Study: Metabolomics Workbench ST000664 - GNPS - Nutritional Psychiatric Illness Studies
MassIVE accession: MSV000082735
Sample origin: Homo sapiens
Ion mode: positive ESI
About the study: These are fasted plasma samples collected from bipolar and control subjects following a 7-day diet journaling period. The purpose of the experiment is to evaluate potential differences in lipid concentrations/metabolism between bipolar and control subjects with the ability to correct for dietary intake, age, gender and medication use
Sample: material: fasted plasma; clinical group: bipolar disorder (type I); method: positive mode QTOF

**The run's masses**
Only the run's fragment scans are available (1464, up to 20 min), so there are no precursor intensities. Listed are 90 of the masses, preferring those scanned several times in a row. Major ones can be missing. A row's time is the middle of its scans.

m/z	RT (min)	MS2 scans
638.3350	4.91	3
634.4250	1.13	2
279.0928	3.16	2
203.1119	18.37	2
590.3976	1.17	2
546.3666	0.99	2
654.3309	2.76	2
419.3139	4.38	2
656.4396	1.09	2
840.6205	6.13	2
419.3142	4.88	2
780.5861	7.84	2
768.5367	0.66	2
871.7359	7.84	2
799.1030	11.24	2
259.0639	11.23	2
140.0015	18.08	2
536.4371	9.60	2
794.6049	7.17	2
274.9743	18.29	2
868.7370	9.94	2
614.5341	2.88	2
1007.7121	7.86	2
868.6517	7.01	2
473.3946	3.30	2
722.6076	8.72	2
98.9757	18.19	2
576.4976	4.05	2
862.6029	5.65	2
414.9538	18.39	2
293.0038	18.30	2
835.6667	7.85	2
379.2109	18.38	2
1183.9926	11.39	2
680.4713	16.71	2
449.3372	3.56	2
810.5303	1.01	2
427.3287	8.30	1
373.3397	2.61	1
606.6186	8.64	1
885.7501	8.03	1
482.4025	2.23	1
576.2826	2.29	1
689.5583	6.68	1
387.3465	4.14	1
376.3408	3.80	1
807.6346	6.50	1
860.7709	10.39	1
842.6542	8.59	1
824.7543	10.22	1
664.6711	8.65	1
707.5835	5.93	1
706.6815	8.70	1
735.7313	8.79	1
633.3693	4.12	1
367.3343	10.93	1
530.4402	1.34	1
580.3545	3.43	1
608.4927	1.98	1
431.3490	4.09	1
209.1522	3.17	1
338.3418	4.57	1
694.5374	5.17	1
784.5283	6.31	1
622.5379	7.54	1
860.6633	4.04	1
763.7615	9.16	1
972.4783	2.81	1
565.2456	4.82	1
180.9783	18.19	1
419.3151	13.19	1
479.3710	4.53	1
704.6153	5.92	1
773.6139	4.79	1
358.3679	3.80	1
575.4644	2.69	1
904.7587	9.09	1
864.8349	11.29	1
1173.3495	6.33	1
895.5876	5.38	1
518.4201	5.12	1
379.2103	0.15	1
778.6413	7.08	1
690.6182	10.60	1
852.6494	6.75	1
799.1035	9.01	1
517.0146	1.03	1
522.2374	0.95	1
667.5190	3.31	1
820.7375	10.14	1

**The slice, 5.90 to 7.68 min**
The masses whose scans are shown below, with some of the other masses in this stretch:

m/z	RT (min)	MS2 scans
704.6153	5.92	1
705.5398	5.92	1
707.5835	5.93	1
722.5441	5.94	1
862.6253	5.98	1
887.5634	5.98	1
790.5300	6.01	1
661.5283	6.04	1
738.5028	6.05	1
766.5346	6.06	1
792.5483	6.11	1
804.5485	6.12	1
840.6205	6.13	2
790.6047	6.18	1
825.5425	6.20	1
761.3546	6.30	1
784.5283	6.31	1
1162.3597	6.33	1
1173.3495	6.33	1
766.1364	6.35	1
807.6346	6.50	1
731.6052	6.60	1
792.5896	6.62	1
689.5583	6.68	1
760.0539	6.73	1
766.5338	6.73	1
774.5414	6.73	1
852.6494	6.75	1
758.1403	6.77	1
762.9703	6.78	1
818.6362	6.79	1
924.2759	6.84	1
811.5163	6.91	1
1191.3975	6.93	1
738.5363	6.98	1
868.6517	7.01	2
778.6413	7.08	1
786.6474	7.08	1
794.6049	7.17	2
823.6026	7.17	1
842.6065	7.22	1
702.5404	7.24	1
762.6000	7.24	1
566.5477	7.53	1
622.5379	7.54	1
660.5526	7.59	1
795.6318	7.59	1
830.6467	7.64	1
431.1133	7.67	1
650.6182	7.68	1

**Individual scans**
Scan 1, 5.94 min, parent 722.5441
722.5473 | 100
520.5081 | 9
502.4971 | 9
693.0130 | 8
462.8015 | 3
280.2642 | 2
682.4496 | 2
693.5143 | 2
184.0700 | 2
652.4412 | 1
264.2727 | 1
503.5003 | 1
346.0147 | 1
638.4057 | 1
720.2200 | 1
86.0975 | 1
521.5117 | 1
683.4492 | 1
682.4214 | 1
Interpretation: Ion formula probably C40H78NNaO6P+. Another ion of the same compound would help confirm this. Confidence 0.83.
Peaks:
722.5473: C40H78NNaO6P+ (precursor)
280.2642: C18H34NO+
86.0975: C5H12N+

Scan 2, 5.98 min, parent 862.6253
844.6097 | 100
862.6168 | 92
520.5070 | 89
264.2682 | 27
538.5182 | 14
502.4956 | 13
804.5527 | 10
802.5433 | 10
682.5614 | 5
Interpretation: Level 4: C46H87NO13 | [M+H]+.
Peaks:
862.6168: C46H88NO13+ (precursor)
804.5527: C42H78NO13+ (loss of C4H10)
682.5614: C40H76NO7+
538.5182: C34H68NO3+
520.5070: C34H66NO2+
264.2682: C18H34N+

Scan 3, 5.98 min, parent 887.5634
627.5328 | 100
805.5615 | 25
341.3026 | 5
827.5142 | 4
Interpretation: Tentatively the lipid PI 38:4 (C47H83O13P, [M+H]+). Confidence 0.58.
Peaks:
827.5142: C44H76O12P+ (loss of C3H8O)
805.5615: C43H82O11P+ (loss of C4H2O2)
627.5328: C41H71O4+

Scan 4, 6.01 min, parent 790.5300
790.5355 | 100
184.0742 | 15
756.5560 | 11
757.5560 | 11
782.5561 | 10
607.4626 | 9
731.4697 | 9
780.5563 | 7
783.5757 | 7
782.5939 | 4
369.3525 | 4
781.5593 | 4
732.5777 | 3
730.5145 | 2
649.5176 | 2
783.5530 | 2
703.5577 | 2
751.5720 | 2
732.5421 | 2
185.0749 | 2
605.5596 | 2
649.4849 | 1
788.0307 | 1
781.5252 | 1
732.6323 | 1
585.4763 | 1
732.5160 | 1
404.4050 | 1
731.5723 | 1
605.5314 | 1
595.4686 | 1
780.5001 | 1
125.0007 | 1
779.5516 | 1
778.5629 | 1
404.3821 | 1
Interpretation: Ion formula probably C43H78NNaO8P+. A better scan would help confirm this.

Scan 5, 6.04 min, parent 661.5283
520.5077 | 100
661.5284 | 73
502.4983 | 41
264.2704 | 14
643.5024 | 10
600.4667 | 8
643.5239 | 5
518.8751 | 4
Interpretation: Probably PE-Cer 34:1;O2, C36H73N2O6P, as [M+H]+. Confidence 0.72.
Peaks:
661.5284: C36H74N2O6P+ (precursor)
520.5077: C34H66NO2+
502.4983: C34H64NO+
264.2704: C18H34N+

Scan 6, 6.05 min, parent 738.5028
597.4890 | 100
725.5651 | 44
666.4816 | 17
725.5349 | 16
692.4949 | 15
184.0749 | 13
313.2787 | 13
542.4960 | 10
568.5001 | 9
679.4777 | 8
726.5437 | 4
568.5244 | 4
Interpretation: The ion is best explained as C41H73NO8P+.
Peaks:
597.4890: C39H65O4+
542.4960: C36H64NO2+
313.2787: C22H35N+•

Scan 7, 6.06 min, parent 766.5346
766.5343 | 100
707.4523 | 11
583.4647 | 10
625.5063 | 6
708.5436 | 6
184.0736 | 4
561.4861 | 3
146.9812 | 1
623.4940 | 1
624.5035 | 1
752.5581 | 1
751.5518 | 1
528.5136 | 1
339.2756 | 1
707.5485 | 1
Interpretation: The ion is C41H78NNaO8P+.

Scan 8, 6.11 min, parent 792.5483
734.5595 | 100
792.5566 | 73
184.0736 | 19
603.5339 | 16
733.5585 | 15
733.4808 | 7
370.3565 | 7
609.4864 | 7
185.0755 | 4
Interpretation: Ion formula probably C43H80NNaO8P+.

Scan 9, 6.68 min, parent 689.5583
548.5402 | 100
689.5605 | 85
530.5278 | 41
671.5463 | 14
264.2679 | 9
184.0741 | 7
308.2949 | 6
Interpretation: The ion is C38H78N2O6P+. Confidence 0.98. Class: Organic phosphoric acids and derivatives.
Peaks:
689.5605: C38H78N2O6P+ (precursor)
671.5463: C38H76N2O5P+ (loss of H2O)
548.5402: C36H70NO2+
530.5278: C36H68NO+
308.2949: C20H38NO+
264.2679: C18H34N+
184.0741: C5H15NO4P+

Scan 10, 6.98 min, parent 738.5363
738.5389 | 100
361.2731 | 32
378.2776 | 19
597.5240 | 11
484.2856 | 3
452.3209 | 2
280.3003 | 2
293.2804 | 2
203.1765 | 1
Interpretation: [M+H]+ of C42H76NO7P. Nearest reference: PE O-37:5; the fit is partial. Only the total of carbons and double bonds is known.
Peaks:
738.5389: C42H77NO7P+ (precursor)
597.5240: C40H69O3+
361.2731: C23H37O3+
280.3003: C19H38N+

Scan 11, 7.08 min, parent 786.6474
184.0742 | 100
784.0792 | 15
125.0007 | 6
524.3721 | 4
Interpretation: Tentatively the lipid SM 37:1;O2 (C42H85N2O6P, [M+CH3CN+H]+). Another ion of the same compound would help confirm this. Confidence 0.52.
Peaks:
184.0742: C5H15NO4P+
125.0007: C2H6O4P+

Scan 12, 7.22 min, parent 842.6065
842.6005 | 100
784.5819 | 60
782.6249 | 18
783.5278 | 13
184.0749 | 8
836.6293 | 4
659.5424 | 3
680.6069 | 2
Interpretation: Tentatively the lipid PC O-40:6 (C48H86NO7P, [M+Na]+). Another ion of the same compound would help confirm this. Confidence 0.65.
Peaks:
842.6005: C48H86NNaO7P+ (precursor)
784.5819: C48H81O6P+•
783.5278: C45H77NaO7P+ (loss of C3H9N)

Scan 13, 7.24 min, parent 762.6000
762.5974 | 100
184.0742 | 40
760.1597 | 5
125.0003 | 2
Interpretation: Fragments are those of a phosphatidylcholine. Mass fits PC 34:0, C42H84NO8P, as [M+H]+. Only the total of carbons and double bonds is known.
Peaks:
762.5974: C42H85NO8P+ (precursor)
184.0742: C5H15NO4P+
125.0003: C2H6O4P+

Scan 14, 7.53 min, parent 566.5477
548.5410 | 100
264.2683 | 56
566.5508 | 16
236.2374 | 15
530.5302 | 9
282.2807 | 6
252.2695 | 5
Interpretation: Fragments are those of a ceramide. Mass fits Cer 18:1;O2/18:0, C36H71NO3, as [M+H]+. Double-bond positions are not determined.
Peaks:
566.5508: C36H72NO3+ (precursor)
548.5410: C36H70NO2+ (loss of H2O)
530.5302: C36H68NO+ (loss of 2 H2O)
282.2807: C18H36NO+
264.2683: C18H34N+
252.2695: C17H34N+
236.2374: C16H30N+

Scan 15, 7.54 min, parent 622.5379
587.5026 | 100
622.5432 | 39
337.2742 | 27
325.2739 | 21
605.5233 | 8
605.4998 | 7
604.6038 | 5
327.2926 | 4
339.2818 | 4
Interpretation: The fragments point to diacylglycerol: DG 17:1_18:2, C38H68O5, [M+NH4]+. Chain lengths come from the fragments; sn-positions and double-bond positions are open.
Peaks:
622.5432: C38H72NO5+ (precursor)
587.5026: C38H67O4+ (loss of H2O + NH3)
337.2742: C21H37O3+
325.2739: C20H37O3+

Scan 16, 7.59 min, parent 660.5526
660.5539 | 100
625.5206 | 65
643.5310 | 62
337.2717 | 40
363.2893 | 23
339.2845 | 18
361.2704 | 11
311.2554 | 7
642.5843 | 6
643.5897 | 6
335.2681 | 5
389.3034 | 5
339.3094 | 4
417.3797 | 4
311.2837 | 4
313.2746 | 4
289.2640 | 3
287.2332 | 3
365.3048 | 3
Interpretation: Lipid: DG 18:2_20:3 (C41H70O5, [M+NH4]+). Chain lengths come from the fragments; sn-positions and double-bond positions are open.
Peaks:
660.5539: C41H74NO5+ (precursor)
643.5310: C41H71O5+ (loss of NH3)
625.5206: C41H69O4+ (loss of H2O + NH3)
389.3034: C25H41O3+
365.3048: C23H41O3+
363.2893: C23H39O3+
313.2746: C19H37O3+

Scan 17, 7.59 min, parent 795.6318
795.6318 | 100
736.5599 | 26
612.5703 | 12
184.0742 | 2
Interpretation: Likely formula C44H89N2O6P ([M+Na]+, ion C44H89N2NaO6P+). Confidence 0.97.
Peaks:
795.6318: C44H89N2NaO6P+ (precursor)
736.5599: C41H80NNaO6P+ (loss of C3H9N)

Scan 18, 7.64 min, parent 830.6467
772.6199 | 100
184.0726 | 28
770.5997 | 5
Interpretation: Tentatively the lipid HexCer 42:3;O2 (C48H89NO8, [M+Na]+). Another ion of the same compound would help confirm this. Confidence 0.51.

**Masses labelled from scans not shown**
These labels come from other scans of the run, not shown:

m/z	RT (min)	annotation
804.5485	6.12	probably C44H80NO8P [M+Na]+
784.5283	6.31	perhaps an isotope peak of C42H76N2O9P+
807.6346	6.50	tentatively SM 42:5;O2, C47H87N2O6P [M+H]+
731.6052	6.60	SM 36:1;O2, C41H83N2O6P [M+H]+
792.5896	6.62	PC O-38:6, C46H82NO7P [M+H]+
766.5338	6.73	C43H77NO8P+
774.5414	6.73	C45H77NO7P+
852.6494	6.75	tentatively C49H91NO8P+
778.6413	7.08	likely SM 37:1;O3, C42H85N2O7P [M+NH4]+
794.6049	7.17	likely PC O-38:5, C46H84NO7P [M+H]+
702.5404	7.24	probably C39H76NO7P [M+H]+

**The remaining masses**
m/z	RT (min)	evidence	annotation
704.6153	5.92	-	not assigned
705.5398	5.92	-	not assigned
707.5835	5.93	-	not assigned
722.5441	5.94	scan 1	tentatively C40H78NNaO6P+
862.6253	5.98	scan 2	probably C46H87NO13 [M+H]+
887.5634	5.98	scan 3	tentatively PI 38:4, C47H83O13P [M+H]+
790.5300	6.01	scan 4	tentatively C43H78NNaO8P+
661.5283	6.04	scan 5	likely PE-Cer 34:1;O2, C36H73N2O6P [M+H]+
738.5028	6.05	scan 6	C41H73NO8P+
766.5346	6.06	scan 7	probably C41H78NNaO8P+
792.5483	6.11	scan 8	tentatively C43H80NNaO8P+
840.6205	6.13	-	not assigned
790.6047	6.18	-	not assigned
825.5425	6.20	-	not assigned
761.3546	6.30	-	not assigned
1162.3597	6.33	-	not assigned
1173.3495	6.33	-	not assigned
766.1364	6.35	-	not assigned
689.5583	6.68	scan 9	C38H78N2O6P+
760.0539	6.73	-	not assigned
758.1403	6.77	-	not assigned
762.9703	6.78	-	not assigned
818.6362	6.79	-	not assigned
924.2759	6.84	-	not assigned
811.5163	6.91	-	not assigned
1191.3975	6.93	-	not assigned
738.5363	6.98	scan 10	tentatively PE O-37:5 or an isomer, C42H76NO7P [M+H]+
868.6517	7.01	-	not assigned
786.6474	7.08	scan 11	tentatively SM 37:1;O2, C42H85N2O6P [M+CH3CN+H]+
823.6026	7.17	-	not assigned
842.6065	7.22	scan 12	tentatively PC O-40:6, C48H86NO7P [M+Na]+
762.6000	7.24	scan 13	PC 34:0, C42H84NO8P [M+H]+
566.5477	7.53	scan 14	Cer 18:1;O2/18:0, C36H71NO3 [M+H]+
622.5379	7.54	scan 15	DG 17:1_18:2, C38H68O5 [M+NH4]+
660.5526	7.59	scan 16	DG 18:2_20:3, C41H70O5 [M+NH4]+
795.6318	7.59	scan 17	probably C44H89N2O6P [M+Na]+
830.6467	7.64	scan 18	tentatively HexCer 42:3;O2, C48H89NO8 [M+Na]+
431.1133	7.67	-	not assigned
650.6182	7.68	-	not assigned